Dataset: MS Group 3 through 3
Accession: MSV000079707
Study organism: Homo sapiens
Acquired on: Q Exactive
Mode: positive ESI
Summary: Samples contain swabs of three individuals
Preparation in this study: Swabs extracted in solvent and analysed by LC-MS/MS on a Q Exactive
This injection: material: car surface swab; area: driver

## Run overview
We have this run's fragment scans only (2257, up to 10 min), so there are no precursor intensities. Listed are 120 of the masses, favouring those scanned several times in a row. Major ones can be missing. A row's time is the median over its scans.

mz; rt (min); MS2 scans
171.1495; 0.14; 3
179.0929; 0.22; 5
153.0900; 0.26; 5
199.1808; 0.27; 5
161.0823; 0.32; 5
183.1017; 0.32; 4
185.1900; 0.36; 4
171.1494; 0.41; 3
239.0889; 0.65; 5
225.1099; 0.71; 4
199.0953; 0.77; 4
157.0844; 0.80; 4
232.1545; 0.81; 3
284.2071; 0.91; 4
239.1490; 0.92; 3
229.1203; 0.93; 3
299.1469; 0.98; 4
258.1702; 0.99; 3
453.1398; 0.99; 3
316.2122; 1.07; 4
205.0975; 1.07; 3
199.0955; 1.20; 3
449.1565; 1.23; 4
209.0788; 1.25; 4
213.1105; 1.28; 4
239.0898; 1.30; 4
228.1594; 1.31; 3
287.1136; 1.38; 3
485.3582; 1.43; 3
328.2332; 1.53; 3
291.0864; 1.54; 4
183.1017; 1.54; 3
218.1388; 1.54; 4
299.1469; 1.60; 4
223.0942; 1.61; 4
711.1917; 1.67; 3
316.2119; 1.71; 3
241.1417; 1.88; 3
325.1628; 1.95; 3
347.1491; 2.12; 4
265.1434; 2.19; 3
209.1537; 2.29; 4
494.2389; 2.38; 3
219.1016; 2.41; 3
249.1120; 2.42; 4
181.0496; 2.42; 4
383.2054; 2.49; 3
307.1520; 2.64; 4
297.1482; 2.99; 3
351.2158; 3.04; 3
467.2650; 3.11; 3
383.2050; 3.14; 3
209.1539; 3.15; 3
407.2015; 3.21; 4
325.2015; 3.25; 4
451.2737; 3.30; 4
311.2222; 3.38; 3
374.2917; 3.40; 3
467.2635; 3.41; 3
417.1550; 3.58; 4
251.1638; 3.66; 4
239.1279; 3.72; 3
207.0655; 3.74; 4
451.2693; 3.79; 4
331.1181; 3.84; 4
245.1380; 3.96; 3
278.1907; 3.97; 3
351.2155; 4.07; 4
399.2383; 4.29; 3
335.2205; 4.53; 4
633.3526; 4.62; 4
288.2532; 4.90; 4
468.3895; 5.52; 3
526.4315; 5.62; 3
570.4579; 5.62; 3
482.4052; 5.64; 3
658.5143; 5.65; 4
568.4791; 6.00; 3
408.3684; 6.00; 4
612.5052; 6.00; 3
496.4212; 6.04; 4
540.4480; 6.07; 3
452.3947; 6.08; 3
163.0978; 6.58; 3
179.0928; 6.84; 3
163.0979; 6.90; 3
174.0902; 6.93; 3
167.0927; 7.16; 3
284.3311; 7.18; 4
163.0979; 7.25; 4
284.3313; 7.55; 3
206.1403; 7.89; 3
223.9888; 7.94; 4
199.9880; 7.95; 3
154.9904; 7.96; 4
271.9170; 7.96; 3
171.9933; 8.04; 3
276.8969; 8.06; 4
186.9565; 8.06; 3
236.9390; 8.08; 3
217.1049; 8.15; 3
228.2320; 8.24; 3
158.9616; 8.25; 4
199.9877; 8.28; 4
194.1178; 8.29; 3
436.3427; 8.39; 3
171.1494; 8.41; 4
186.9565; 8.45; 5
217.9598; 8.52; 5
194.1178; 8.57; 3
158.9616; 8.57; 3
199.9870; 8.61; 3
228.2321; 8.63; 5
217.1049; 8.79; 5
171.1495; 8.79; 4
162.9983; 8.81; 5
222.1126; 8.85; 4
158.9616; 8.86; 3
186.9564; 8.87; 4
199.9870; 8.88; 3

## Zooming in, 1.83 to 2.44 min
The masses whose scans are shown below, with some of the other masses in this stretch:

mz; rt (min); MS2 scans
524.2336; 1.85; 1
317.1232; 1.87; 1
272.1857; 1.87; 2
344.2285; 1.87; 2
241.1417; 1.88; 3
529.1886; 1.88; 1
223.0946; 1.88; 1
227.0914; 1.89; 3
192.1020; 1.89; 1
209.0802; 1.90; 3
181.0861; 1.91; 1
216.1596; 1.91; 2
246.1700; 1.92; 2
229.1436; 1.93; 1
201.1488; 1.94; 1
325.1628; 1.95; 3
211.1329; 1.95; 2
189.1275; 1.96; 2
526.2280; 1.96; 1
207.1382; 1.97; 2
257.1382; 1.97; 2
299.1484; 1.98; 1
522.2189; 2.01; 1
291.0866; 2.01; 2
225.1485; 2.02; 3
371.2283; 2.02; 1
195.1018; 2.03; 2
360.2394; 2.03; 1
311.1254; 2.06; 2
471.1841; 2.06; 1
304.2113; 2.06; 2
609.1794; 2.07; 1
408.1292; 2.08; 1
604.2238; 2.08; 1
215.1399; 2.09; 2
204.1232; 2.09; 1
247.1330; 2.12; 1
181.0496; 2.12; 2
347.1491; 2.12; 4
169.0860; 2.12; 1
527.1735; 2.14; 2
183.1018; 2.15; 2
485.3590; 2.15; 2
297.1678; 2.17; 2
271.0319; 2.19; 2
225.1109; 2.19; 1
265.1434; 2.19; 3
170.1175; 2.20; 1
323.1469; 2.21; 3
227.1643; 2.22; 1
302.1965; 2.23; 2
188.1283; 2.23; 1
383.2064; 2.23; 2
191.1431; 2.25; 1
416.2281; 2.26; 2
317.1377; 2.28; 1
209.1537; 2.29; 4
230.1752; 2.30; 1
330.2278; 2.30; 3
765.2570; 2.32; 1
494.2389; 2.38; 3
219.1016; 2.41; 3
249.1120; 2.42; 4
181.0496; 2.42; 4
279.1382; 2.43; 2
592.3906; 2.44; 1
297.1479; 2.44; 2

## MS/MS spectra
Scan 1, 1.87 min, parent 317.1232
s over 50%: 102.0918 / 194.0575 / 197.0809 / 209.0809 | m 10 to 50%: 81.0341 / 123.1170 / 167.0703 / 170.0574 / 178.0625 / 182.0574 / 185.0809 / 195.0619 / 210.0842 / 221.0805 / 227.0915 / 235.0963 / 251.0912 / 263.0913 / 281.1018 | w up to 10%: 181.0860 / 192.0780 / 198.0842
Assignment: Likely formula C14H20O8 ([M+H]+, ion C14H21O8+). Estimated probability 0.96.
Fragment ions:
- 81.0341 C5H5O+
- 123.1170 C9H15+ loss of C5H6O8
- 167.0703 C9H11O3+ loss of C5H10O5
- 170.0574 C8H10O4+•
- 178.0625 C10H10O3+•
- 181.0860 C10H13O3+ loss of C4H8O5
- 182.0574 C9H10O4+•
- 185.0809 C9H13O4+ loss of C5H8O4
- 194.0575 C10H10O4+•
- 197.0809 C10H13O4+ loss of C4H8O4
- 209.0809 C11H13O4+ loss of C3H8O4
- 221.0805 C12H13O4+
- 227.0915 C11H15O5+ loss of C3H6O3
- 235.0963 C13H15O4+
- 251.0912 C13H15O5+
- 263.0913 C14H15O5+ loss of 3 H2O
- 281.1018 C14H17O6+ loss of 2 H2O

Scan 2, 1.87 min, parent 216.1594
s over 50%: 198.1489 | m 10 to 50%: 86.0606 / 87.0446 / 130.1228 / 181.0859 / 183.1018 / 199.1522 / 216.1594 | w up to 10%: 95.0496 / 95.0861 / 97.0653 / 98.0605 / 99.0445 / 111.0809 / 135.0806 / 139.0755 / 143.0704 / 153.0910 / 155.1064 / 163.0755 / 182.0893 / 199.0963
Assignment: Likely formula C11H21NO3 ([M+H]+, ion C11H22NO3+). Estimated probability 0.95.
Fragment ions:
- 86.0606 C4H8NO+ loss of C7H14O2
- 87.0446 C4H7O2+ loss of C7H15NO
- 95.0496 C6H7O+
- 95.0861 C7H11+ loss of C4H11NO3
- 97.0653 C6H9O+ loss of C5H13NO2
- 98.0605 C5H8NO+ loss of C6H14O2
- 99.0445 C5H7O2+ loss of C6H15NO
- 111.0809 C7H11O+ loss of C4H11NO2
- 130.1228 C7H16NO+ loss of C4H6O2
- 139.0755 C8H11O2+
- 143.0704 C7H11O3+ loss of C4H11N
- 198.1489 C11H20NO2+ loss of H2O
- 216.1594 C11H22NO3+ precursor

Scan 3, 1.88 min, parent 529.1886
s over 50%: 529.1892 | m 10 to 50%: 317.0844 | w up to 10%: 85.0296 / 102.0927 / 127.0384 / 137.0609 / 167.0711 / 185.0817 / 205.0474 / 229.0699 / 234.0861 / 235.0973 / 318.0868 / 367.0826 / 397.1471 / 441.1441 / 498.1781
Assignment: Likely formula C22H34O13 ([M+Na]+, ion C22H34NaO13+). Estimated probability 0.93.
Fragment ions:
- 185.0817 C9H13O4+
- 205.0474 C9H10NaO4+
- 234.0861 C11H15NaO4+•
- 235.0973 C13H15O4+
- 317.0844 C11H18NaO9+
- 397.1471 C17H26NaO9+ loss of C5H8O4
- 529.1892 C22H34NaO13+ precursor

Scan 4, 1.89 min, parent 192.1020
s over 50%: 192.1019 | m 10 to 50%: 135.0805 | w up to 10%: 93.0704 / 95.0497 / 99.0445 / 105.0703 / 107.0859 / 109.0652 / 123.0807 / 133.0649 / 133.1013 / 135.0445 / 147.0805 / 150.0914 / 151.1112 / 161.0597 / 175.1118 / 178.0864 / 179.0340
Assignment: Composition C11H14NO2+; not identified further. Estimated probability 0.99.
Fragment ions:
- 93.0704 C7H9+ loss of C4H5NO2
- 95.0497 C6H7O+ loss of C5H7NO
- 99.0445 C5H7O2+ loss of C6H7N
- 105.0703 C8H9+ loss of C3H5NO2
- 107.0859 C8H11+ loss of C3H3NO2
- 109.0652 C7H9O+ loss of C4H5NO
- 133.0649 C9H9O+ loss of C2H5NO
- 133.1013 C10H13+ loss of CHNO2
- 135.0445 C8H7O2+ loss of C3H7N
- 135.0805 C9H11O+ loss of C2H3NO
- 147.0805 C10H11O+ loss of CH3NO
- 150.0914 C9H12NO+ loss of C2H2O
- 161.0597 C10H9O2+ loss of CH5N
- 178.0864 C10H12NO2+ loss of CH2
- 192.1019 C11H14NO2+ precursor

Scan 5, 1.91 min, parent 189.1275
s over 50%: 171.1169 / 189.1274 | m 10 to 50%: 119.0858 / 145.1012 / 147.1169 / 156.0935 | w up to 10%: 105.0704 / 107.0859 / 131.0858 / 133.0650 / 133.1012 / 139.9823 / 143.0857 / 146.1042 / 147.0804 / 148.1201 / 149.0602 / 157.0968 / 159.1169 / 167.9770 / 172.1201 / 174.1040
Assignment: Composition C13H17O+; not identified further. Estimated probability 1.00.
Fragment ions:
- 105.0704 C8H9+ loss of C5H8O
- 107.0859 C8H11+ loss of C5H6O
- 119.0858 C9H11+ loss of C4H6O
- 131.0858 C10H11+ loss of C3H6O
- 133.0650 C9H9O+ loss of C4H8
- 133.1012 C10H13+ loss of C3H4O
- 143.0857 C11H11+ loss of C2H6O
- 145.1012 C11H13+ loss of C2H4O
- 147.0804 C10H11O+ loss of C3H6
- 147.1169 C11H15+ loss of C2H2O
- 156.0935 C12H12+•
- 159.1169 C12H15+ loss of CH2O
- 171.1169 C13H15+ loss of H2O
- 174.1040 C12H14O+•
- 189.1274 C13H17O+ precursor

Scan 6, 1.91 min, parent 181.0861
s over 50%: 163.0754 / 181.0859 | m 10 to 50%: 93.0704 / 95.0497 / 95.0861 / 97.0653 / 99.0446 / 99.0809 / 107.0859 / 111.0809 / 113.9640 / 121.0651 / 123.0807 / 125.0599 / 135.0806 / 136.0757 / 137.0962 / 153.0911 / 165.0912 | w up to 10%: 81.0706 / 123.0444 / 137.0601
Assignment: Composition C10H13O3+; not identified further. Estimated probability 1.00.
Fragment ions:
- 81.0706 C6H9+ loss of C4H4O3
- 93.0704 C7H9+ loss of C3H4O3
- 95.0497 C6H7O+ loss of C4H6O2
- 95.0861 C7H11+ loss of C3H2O3
- 97.0653 C6H9O+ loss of C4H4O2
- 99.0446 C5H7O2+ loss of C5H6O
- 99.0809 C6H11O+ loss of C4H2O2
- 107.0859 C8H11+ loss of C2H2O3
- 111.0809 C7H11O+ loss of C3H2O2
- 121.0651 C8H9O+ loss of C2H4O2
- 123.0444 C7H7O2+ loss of C3H6O
- 125.0599 C7H9O2+ loss of C3H4O
- 135.0806 C9H11O+ loss of CH2O2
- 137.0601 C8H9O2+ loss of C2H4O
- 137.0962 C9H13O+ loss of CO2
- 153.0911 C9H13O2+ loss of CO
- 163.0754 C10H11O2+ loss of H2O
- 181.0859 C10H13O3+ precursor

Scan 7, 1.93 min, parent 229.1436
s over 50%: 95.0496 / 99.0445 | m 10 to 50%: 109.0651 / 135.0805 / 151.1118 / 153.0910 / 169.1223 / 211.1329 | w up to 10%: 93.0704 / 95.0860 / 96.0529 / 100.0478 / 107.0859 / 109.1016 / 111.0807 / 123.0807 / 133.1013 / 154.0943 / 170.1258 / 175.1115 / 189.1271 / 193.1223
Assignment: Likely formula C12H20O4 ([M+H]+, ion C12H21O4+). Estimated probability 0.96.
Fragment ions:
- 93.0704 C7H9+ loss of C5H12O4
- 95.0496 C6H7O+ loss of C6H14O3
- 95.0860 C7H11+ loss of C5H10O4
- 99.0445 C5H7O2+ loss of C7H14O2
- 107.0859 C8H11+ loss of C4H10O4
- 109.0651 C7H9O+ loss of C5H12O3
- 111.0807 C7H11O+ loss of C5H10O3
- 133.1013 C10H13+
- 135.0805 C9H11O+
- 151.1118 C10H15O+ loss of C2H6O3
- 153.0910 C9H13O2+ loss of C3H8O2
- 169.1223 C10H17O2+ loss of C2H4O2
- 175.1115 C12H15O+ loss of 3 H2O
- 193.1223 C12H17O2+ loss of 2 H2O
- 211.1329 C12H19O3+ loss of H2O

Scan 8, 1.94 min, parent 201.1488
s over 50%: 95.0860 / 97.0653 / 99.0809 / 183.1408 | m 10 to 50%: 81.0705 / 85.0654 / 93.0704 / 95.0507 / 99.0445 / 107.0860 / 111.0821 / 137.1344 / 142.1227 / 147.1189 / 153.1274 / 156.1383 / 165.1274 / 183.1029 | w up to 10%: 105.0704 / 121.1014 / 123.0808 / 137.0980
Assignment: Likely formula C11H20O3 ([M+H]+, ion C11H21O3+). Estimated probability 0.99.
Fragment ions:
- 81.0705 C6H9+ loss of C5H12O3
- 85.0654 C5H9O+ loss of C6H12O2
- 93.0704 C7H9+
- 95.0860 C7H11+ loss of C4H10O3
- 97.0653 C6H9O+ loss of C5H12O2
- 99.0445 C5H7O2+ loss of C6H14O
- 99.0809 C6H11O+ loss of C5H10O2
- 105.0704 C8H9+
- 107.0860 C8H11+
- 121.1014 C9H13+
- 153.1274 C10H17O+ loss of CH4O2
- 165.1274 C11H17O+ loss of 2 H2O

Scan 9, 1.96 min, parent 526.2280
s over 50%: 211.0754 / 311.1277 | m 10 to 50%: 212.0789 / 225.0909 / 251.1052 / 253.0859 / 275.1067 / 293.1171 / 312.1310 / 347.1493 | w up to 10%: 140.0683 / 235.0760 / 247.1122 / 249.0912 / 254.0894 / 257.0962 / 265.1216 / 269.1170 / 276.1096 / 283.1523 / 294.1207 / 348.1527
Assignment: Likely formula C25H32O11 ([M+NH4]+, ion C25H36NO11+). Estimated probability 0.99. Class: Diarylheptanoids.
Fragment ions:
- 211.0754 C14H11O2+
- 225.0909 C15H13O2+
- 253.0859 C16H13O3+
- 257.0962 C19H13O+
- 265.1216 C18H17O2+
- 269.1170 C17H17O3+
- 275.1067 C19H15O2+
- 347.1493 C19H23O6+ loss of C6H13NO5

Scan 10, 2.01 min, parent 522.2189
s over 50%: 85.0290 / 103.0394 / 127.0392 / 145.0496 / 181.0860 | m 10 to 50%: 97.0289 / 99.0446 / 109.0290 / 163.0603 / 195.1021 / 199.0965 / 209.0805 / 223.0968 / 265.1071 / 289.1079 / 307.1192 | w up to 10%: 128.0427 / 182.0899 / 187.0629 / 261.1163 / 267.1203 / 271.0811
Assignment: Likely formula C22H32O13 ([M+NH4]+, ion C22H36NO13+). Estimated probability 0.99.
Fragment ions:
- 85.0290 C4H5O2+
- 97.0289 C5H5O2+
- 99.0446 C5H7O2+
- 103.0394 C4H7O3+
- 109.0290 C6H5O2+
- 127.0392 C6H7O3+
- 145.0496 C6H9O4+
- 163.0603 C6H11O5+
- 181.0860 C10H13O3+
- 195.1021 C11H15O3+
- 199.0965 C10H15O4+
- 209.0805 C11H13O4+
- 223.0968 C12H15O4+
- 265.1071 C14H17O5+
- 271.0811 C12H15O7+

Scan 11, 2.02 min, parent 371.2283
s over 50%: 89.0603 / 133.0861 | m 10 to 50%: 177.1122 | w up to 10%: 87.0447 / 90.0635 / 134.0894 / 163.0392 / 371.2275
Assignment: Best structure, with high confidence: Octaethylene glycol, OCCOCCOCCOCCOCCOCCOCCOCCO (C16H34O9, [M+H]+). Estimated probability 0.92. Class: Organooxygen compounds.
Fragment ions:
- 89.0603 C4H9O2+ (*CCOCCO)
- 133.0861 C6H13O3+ (*CCOCCOCCO)
- 177.1122 C8H17O4+ (*CCOCCOCCOCCO)
- 371.2275 C16H35O9+ precursor
Ranked candidates for C16H34O9 [M+H]+:
- Octaethylene glycol, OCCOCCOCCOCCOCCOCCOCCOCCO: 0.92
- none of these: 0.08

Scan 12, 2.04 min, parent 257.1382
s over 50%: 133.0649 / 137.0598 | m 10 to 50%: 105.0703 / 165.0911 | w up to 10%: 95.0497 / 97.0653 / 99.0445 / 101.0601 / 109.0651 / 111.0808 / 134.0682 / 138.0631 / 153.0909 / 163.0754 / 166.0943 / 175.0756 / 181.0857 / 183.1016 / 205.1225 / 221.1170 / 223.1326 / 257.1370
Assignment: Likely formula C13H20O5 ([M+H]+, ion C13H21O5+). Estimated probability 0.99.
Fragment ions:
- 95.0497 C6H7O+ loss of C7H14O4
- 97.0653 C6H9O+ loss of C7H12O4
- 99.0445 C5H7O2+ loss of C8H14O3
- 101.0601 C5H9O2+ loss of C8H12O3
- 105.0703 C8H9+ loss of C5H12O5
- 109.0651 C7H9O+ loss of C6H12O4
- 111.0808 C7H11O+ loss of C6H10O4
- 133.0649 C9H9O+
- 137.0598 C8H9O2+ loss of C5H12O3
- 153.0909 C9H13O2+ loss of C4H8O3
- 163.0754 C10H11O2+
- 165.0911 C10H13O2+ loss of C3H8O3
- 175.0756 C11H11O2+
- 181.0857 C10H13O3+ loss of C3H8O2
- 183.1016 C10H15O3+ loss of C3H6O2
- 221.1170 C13H17O3+ loss of 2 H2O
- 257.1370 C13H21O5+ precursor
Ranked candidates for C13H20O5 [M+H]+:
- 2-[4-(3-Hydroxypropyl)-2-methoxyphenoxy]-1,3-propanediol, COc1cc(CCCO)ccc1OC(CO)CO: 0.18
- none of these: 0.82

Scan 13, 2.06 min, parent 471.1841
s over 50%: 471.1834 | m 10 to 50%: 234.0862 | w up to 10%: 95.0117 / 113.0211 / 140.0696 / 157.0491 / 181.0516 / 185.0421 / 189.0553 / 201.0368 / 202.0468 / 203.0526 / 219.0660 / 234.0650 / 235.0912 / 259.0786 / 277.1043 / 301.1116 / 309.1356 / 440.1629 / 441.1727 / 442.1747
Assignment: Likely formula C20H32O11 ([M+Na]+, ion C20H32NaO11+). Estimated probability 0.99.
Fragment ions:
- 113.0211 C3H6NaO3+
- 157.0491 C7H9O4+
- 185.0421 C6H10NaO5+
- 189.0553 C11H9O3+
- 201.0368 C6H10NaO6+
- 203.0526 C6H12NaO6+
- 219.0660 C12H11O4+
- 234.0862 C11H15NaO4+•
- 259.0786 C9H16NaO7+
- 277.1043 C13H18NaO5+ loss of C7H14O6
- 441.1727 C19H30NaO10+ loss of CH2O
- 471.1834 C20H32NaO11+ precursor
Ranked candidates for C20H32O11 [M+Na]+:
- COc1cc(CCCO)cc(OC)c1OC(CO)COC1OC(CO)C(O)C(O)C1O (in silico): 0.19
- COc1cc(OC(CO)COC2OC(CO)C(O)C(O)C2O)c(OC)cc1CCCO: 0.13
- none of these: 0.68

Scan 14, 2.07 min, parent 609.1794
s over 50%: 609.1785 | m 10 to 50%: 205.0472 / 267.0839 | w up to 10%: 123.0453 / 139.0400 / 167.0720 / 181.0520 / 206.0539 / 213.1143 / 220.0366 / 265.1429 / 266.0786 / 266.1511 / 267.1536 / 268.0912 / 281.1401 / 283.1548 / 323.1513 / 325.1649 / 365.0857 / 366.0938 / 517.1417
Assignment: Likely formula C26H34O15 ([M+Na]+, ion C26H34NaO15+). Estimated probability 0.91. Class: Tannins.
Fragment ions:
- 205.0472 C9H10NaO4+
- 265.1429 C15H21O4+
- 267.0839 C11H16NaO6+
- 283.1548 C15H23O5+
- 325.1649 C17H25O6+
- 365.0857 C15H18NaO9+
- 609.1785 C26H34NaO15+ precursor
Ranked candidates for C26H34O15 [M+Na]+:
- COc1cc(C(=O)OCC2OC(OC(CO)C(O)c3cc(OC)c(O)c(OC)c3)C(O)C(O)C2O)cc(OC)c1O: 0.22
- COc1cc(C(=O)OCC2OC(Oc3c(OC)cc(C(O)C(O)CO)cc3OC)C(O)C(O)C2O)cc(OC)c1O (in silico): 0.15
- none of these: 0.63

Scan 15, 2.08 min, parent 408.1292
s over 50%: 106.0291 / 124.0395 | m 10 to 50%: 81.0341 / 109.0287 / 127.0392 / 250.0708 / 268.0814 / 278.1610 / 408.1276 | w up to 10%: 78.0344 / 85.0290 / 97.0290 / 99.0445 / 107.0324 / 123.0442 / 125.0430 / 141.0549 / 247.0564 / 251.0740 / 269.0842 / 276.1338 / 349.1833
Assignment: Level 3: related to the [M+H]+ ion of Poliothrysoside, O=C(OCC1OC(Oc2ccc(O)cc2CO)C(O)C(O)C1O)c1ccccc1, with +N -CH (+0.9952 Da). Formula C19H21NO9, [M+H]+. The formula is firmer than the structure.
Fragment ions:
- 78.0344 C5H4N+
- 81.0341 C5H5O+
- 85.0290 C4H5O2+
- 97.0290 C5H5O2+
- 106.0291 C6H4NO+
- 109.0287 C6H5O2+
- 123.0442 C7H7O2+
- 124.0395 C6H6NO2+
- 127.0392 C6H7O3+
- 141.0549 C7H9O3+
- 250.0708 C12H12NO5+ loss of C7H10O4
- 268.0814 C12H14NO6+ loss of C7H8O3
- 408.1276 C19H22NO9+ precursor

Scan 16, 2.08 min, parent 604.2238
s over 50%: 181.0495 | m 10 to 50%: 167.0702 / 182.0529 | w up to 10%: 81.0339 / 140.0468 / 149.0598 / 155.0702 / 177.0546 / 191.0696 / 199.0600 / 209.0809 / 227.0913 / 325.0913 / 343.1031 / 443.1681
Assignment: Elutes with scan 14, and together they fit one molecule, C26H34O15, as [M+Na]+ there and [M+NH4]+ here. That would make the ion C26H38NO15+.
Fragment ions:
- 155.0702 C8H11O3+
- 167.0702 C9H11O3+
- 177.0546 C10H9O3+
- 181.0495 C9H9O4+
- 199.0600 C9H11O5+
- 209.0809 C11H13O4+
- 227.0913 C11H15O5+
- 325.0913 C15H17O8+
- 343.1031 C15H19O9+
Ranked candidates for C26H34O15 [M+NH4]+:
- COc1cc(C(=O)OCC2OC(OC(CO)C(O)c3cc(OC)c(O)c(OC)c3)C(O)C(O)C2O)cc(OC)c1O: 0.45
- COc1cc(C(=O)OCC2OC(Oc3c(OC)cc(C(O)C(O)CO)cc3OC)C(O)C(O)C2O)cc(OC)c1O (in silico): 0.10
- none of these: 0.45

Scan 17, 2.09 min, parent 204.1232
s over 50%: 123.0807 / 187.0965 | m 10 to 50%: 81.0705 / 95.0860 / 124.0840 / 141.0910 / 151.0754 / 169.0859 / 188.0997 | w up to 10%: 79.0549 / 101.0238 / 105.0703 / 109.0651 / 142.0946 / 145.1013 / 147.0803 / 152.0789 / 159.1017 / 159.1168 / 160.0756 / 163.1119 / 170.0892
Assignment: Composition C9H18NO4+; not identified further. Estimated probability 1.00.
Fragment ions:
- 79.0549 C6H7+
- 81.0705 C6H9+ loss of C3H9NO4
- 95.0860 C7H11+ loss of C2H7NO4
- 105.0703 C8H9+
- 141.0910 C8H13O2+ loss of CH5NO2
- 151.0754 C9H11O2+ loss of 2 H2O + NH3
- 169.0859 C9H13O3+ loss of H2O + NH3
- 187.0965 C9H15O4+ loss of NH3

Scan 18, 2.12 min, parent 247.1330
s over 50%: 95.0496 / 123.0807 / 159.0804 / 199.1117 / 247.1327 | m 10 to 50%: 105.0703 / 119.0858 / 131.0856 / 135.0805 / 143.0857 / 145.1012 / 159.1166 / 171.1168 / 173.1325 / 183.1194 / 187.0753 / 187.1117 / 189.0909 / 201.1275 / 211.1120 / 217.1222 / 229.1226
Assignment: Composition C15H19O3+; not identified further. Estimated probability 1.00.
Fragment ions:
- 95.0496 C6H7O+ loss of C9H12O2
- 105.0703 C8H9+ loss of C7H10O3
- 119.0858 C9H11+ loss of C6H8O3
- 131.0856 C10H11+ loss of C5H8O3
- 135.0805 C9H11O+ loss of C6H8O2
- 143.0857 C11H11+ loss of C4H8O3
- 145.1012 C11H13+ loss of C4H6O3
- 159.0804 C11H11O+ loss of C4H8O2
- 159.1166 C12H15+ loss of C3H4O3
- 171.1168 C13H15+ loss of C2H4O3
- 173.1325 C13H17+ loss of C2H2O3
- 187.0753 C12H11O2+ loss of C3H8O
- 187.1117 C13H15O+ loss of C2H4O2
- 189.0909 C12H13O2+ loss of C3H6O
- 199.1117 C14H15O+ loss of CH4O2
- 201.1275 C14H17O+ loss of CH2O2
- 211.1120 C15H15O+ loss of 2 H2O
- 217.1222 C14H17O2+ loss of CH2O
- 229.1226 C15H17O2+ loss of H2O
- 247.1327 C15H19O3+ precursor

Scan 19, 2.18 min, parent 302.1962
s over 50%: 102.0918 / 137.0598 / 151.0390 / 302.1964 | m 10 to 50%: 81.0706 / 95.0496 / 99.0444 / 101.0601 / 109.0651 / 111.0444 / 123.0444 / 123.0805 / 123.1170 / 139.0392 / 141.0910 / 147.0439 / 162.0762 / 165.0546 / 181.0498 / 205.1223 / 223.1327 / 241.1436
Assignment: Composition C15H28NO5+; not identified further. Estimated probability 0.93.
Fragment ions:
- 81.0706 C6H9+
- 95.0496 C6H7O+
- 99.0444 C5H7O2+
- 101.0601 C5H9O2+
- 109.0651 C7H9O+ loss of C8H19NO4
- 111.0444 C6H7O2+ loss of C9H21NO3
- 123.0444 C7H7O2+
- 123.1170 C9H15+ loss of C6H13NO5
- 137.0598 C8H9O2+
- 139.0392 C7H7O3+
- 141.0910 C8H13O2+ loss of C7H15NO3
- 147.0439 C9H7O2+
- 151.0390 C8H7O3+
- 162.0762 C6H12NO4+ loss of C9H16O
- 165.0546 C9H9O3+
- 205.1223 C13H17O2+
- 223.1327 C13H19O3+
- 241.1436 C13H21O4+ loss of C2H7NO
- 302.1964 C15H28NO5+ precursor

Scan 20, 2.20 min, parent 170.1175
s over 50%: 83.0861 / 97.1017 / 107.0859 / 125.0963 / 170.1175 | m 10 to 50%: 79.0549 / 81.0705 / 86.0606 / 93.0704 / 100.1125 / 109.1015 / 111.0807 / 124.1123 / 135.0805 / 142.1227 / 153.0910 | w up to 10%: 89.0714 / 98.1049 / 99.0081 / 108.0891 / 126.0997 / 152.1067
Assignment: Composition C9H16NO2+; not identified further. Estimated probability 1.00.
Fragment ions:
- 79.0549 C6H7+ loss of C3H9NO2
- 81.0705 C6H9+ loss of C3H7NO2
- 83.0861 C6H11+ loss of C3H5NO2
- 86.0606 C4H8NO+ loss of C5H8O
- 93.0704 C7H9+ loss of C2H7NO2
- 97.1017 C7H13+ loss of C2H3NO2
- 100.1125 C6H14N+ loss of C3H2O2
- 107.0859 C8H11+ loss of CH5NO2
- 109.1015 C8H13+ loss of CH3NO2
- 111.0807 C7H11O+ loss of C2H5NO
- 124.1123 C8H14N+ loss of CH2O2
- 135.0805 C9H11O+ loss of H2O + NH3
- 142.1227 C8H16NO+ loss of CO
- 152.1067 C9H14NO+ loss of H2O
- 153.0910 C9H13O2+ loss of NH3
- 170.1175 C9H16NO2+ precursor

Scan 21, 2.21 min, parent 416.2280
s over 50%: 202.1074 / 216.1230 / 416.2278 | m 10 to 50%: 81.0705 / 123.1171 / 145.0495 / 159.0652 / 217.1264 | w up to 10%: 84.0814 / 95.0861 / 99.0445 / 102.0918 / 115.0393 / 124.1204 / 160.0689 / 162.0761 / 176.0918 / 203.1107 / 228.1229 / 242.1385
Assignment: Likely formula C20H33NO8 ([M+H]+, ion C20H34NO8+). Estimated probability 0.96.
Fragment ions:
- 81.0705 C6H9+
- 84.0814 C5H10N+
- 99.0445 C5H7O2+
- 102.0918 C5H12NO+
- 115.0393 C5H7O3+
- 123.1171 C9H15+
- 145.0495 C6H9O4+
- 159.0652 C7H11O4+
- 176.0918 C7H14NO4+
- 202.1074 C9H16NO4+
- 216.1230 C10H18NO4+
- 242.1385 C12H20NO4+ loss of C8H14O4
- 416.2278 C20H34NO8+ precursor

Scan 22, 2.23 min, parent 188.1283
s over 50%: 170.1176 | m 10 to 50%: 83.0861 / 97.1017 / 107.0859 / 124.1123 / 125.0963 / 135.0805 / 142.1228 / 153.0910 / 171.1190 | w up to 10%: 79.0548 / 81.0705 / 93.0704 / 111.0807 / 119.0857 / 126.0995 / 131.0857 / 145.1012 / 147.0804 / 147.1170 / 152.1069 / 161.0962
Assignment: [M+H]+ of C9H17NO3; best candidate, uncertain: 9-amino-9-oxononanoic acid, NC(=O)CCCCCCCC(=O)O. Estimated probability 0.51. Class: Fatty Acyls.
Fragment ions:
- 79.0548 C6H7+
- 81.0705 C6H9+ loss of C3H9NO3
- 83.0861 C6H11+ loss of C3H7NO3
- 93.0704 C7H9+
- 97.1017 C7H13+ loss of C2H5NO3
- 107.0859 C8H11+
- 111.0807 C7H11O+ loss of C2H7NO2
- 124.1123 C8H14N+ loss of CH2O2 + H2O
- 135.0805 C9H11O+ loss of 2 H2O + NH3
- 142.1228 C8H16NO+ loss of CH2O2
- 152.1069 C9H14NO+ loss of 2 H2O
- 153.0910 C9H13O2+ loss of H2O + NH3
- 170.1176 C9H16NO2+ loss of H2O
Ranked candidates for C9H17NO3 [M+H]+:
- 9-amino-9-oxononanoic acid, NC(=O)CCCCCCCC(=O)O: 0.51
- 8-amino-7-oxononanoic acid, CC(N)C(=O)CCCCCC(=O)O: 0.07
- 8-amino-2-methyl-8-oxooctanoic acid, CC(CCCCCC(N)=O)C(=O)O: 0.05
- none of these: 0.37

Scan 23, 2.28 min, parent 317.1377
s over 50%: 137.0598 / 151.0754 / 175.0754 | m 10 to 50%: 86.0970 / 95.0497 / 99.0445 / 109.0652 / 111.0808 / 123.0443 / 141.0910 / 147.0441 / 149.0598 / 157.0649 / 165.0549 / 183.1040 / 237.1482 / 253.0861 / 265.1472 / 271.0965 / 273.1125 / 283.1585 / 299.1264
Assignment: Level 4: C18H21O5+.
Fragment ions:
- 95.0497 C6H7O+
- 99.0445 C5H7O2+
- 109.0652 C7H9O+
- 111.0808 C7H11O+
- 123.0443 C7H7O2+ loss of C11H14O3
- 137.0598 C8H9O2+ loss of C10H12O3
- 141.0910 C8H13O2+ loss of C10H8O3
- 147.0441 C9H7O2+ loss of C9H14O3
- 149.0598 C9H9O2+ loss of C9H12O3
- 151.0754 C9H11O2+ loss of C9H10O3
- 157.0649 C11H9O+ loss of C7H12O4
- 165.0549 C9H9O3+ loss of C9H12O2
- 175.0754 C11H11O2+ loss of C7H10O3
- 253.0861 C16H13O3+
- 271.0965 C16H15O4+ loss of C2H6O
- 273.1125 C16H17O4+ loss of C2H4O

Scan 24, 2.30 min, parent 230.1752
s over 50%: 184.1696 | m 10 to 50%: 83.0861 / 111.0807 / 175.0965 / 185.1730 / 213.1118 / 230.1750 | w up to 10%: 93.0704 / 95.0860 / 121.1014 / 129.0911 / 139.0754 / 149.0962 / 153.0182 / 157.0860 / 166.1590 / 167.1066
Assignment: Likely formula C12H23NO3 ([M+H]+, ion C12H24NO3+). Estimated probability 0.98.
Fragment ions:
- 83.0861 C6H11+ loss of C6H13NO3
- 111.0807 C7H11O+ loss of C5H13NO2
- 157.0860 C8H13O3+ loss of C4H11N
- 166.1590 C11H20N+ loss of CH2O2 + H2O
- 184.1696 C11H22NO+ loss of CH2O2
- 230.1750 C12H24NO3+ precursor

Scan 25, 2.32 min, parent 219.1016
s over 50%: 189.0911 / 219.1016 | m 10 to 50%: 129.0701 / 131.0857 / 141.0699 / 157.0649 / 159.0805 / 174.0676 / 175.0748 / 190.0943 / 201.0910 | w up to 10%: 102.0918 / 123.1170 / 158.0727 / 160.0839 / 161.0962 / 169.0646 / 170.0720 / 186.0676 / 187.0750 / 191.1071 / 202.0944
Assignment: Composition C13H15O3+; not identified further. May be an in-source fragment. Estimated probability 1.00.
Fragment ions:
- 129.0701 C10H9+ loss of C3H6O3
- 131.0857 C10H11+ loss of C3H4O3
- 141.0699 C11H9+ loss of C2H6O3
- 157.0649 C11H9O+ loss of C2H6O2
- 159.0805 C11H11O+ loss of C2H4O2
- 161.0962 C11H13O+ loss of C2H2O2
- 169.0646 C12H9O+
- 174.0676 C11H10O2+•
- 175.0748 C11H11O2+ loss of C2H4O
- 187.0750 C12H11O2+ loss of CH4O
- 189.0911 C12H13O2+ loss of CH2O
- 191.1071 C12H15O2+ loss of CO
- 201.0910 C13H13O2+ loss of H2O
- 219.1016 C13H15O3+ precursor

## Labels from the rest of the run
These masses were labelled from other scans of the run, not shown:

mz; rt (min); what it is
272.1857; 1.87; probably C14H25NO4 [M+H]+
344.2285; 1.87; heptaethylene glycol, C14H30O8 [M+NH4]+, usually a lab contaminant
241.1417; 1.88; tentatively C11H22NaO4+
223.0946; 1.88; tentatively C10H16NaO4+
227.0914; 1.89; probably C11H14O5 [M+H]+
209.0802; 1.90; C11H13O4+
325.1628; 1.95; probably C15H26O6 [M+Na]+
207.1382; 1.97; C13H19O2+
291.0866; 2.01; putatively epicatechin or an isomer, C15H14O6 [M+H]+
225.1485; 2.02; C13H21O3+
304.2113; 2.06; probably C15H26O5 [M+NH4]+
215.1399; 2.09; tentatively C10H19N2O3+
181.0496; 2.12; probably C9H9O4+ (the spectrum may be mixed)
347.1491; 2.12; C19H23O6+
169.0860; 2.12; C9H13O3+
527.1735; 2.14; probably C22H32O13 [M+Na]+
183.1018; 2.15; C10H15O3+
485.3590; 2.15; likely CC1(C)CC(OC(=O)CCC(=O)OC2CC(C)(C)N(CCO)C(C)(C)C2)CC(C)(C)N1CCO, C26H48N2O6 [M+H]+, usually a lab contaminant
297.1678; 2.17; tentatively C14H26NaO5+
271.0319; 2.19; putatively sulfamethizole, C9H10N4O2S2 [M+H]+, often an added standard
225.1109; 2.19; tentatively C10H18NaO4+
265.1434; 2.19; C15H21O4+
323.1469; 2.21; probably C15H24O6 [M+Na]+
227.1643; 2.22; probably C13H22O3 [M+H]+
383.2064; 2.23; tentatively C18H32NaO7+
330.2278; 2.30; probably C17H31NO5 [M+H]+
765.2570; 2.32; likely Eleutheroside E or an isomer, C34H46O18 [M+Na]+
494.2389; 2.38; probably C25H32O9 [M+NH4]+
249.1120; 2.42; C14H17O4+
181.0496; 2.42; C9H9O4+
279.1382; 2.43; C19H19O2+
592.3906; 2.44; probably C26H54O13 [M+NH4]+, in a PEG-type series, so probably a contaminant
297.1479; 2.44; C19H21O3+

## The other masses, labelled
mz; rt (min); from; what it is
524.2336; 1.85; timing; probably [M+NH4]+ of the molecule that gives 529.1886 (C22H34O13)
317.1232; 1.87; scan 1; probably C14H20O8 [M+H]+
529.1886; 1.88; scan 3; probably C22H34O13 [M+Na]+
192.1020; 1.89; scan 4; C11H14NO2+
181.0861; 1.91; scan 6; C10H13O3+
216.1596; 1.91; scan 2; probably C11H21NO3 [M+H]+
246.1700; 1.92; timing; probably [M+NH4]+ of the molecule that gives 229.1436 (C12H20O4)
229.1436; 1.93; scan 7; probably C12H20O4 [M+H]+
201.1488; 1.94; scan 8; probably C11H20O3 [M+H]+
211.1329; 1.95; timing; probably [M+H-H2O]+ of the molecule that gives 229.1436 (C12H20O4)
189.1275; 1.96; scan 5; C13H17O+
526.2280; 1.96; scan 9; probably C25H32O11 [M+NH4]+
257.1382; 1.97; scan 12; probably C13H20O5 [M+H]+
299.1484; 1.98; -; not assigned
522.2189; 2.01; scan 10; probably C22H32O13 [M+NH4]+
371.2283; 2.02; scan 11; Octaethylene glycol, C16H34O9 [M+H]+, usually a lab contaminant
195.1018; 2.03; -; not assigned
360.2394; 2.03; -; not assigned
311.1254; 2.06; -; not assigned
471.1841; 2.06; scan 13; probably C20H32O11 [M+Na]+
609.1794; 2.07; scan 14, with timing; probably [M+Na]+ of the molecule that gives 604.2238 (C26H34O15)
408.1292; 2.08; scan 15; probably C19H21NO9 [M+H]+
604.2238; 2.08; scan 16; probably C26H34O15 [M+NH4]+
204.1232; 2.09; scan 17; C9H18NO4+
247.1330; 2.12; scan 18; C15H19O3+
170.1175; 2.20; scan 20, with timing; probably [M+H-H2O]+ of the molecule that gives 188.1283 (tentatively 9-amino-9-oxononanoic acid)
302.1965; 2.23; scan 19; C15H28NO5+
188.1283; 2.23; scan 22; tentatively 9-amino-9-oxononanoic acid, C9H17NO3 [M+H]+
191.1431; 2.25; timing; probably [M+H-2H2O]+ of the molecule that gives 227.1643 (C13H22O3)
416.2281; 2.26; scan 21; probably C20H33NO8 [M+H]+
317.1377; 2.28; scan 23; C18H21O5+
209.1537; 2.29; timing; probably [M+H-H2O]+ of the molecule that gives 227.1643 (C13H22O3)
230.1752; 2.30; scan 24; probably C12H23NO3 [M+H]+
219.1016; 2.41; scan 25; C13H15O3+

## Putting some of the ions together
- At 1.88 min, 2 masses probably come from one molecule, C22H34O13: 529.1886 [M+Na]+ and 524.2336 [M+NH4]+.
- At 1.93 min, 3 masses probably come from one molecule, C12H20O4: 229.1436 [M+H]+, 246.1700 [M+NH4]+ and 211.1329 [M+H-H2O]+.
- At 2.08 min, 2 masses probably come from one molecule, C26H34O15: 604.2238 [M+NH4]+ and 609.1794 [M+Na]+.
- At 2.22 min, 3 masses probably come from one molecule, C13H22O3: 227.1643 [M+H]+, 209.1537 [M+H-H2O]+ and 191.1431 [M+H-2H2O]+.
- At 2.23 min, 2 masses probably come from one molecule, tentatively 9-amino-9-oxononanoic acid (C9H17NO3): 188.1283 [M+H]+ and 170.1175 [M+H-H2O]+.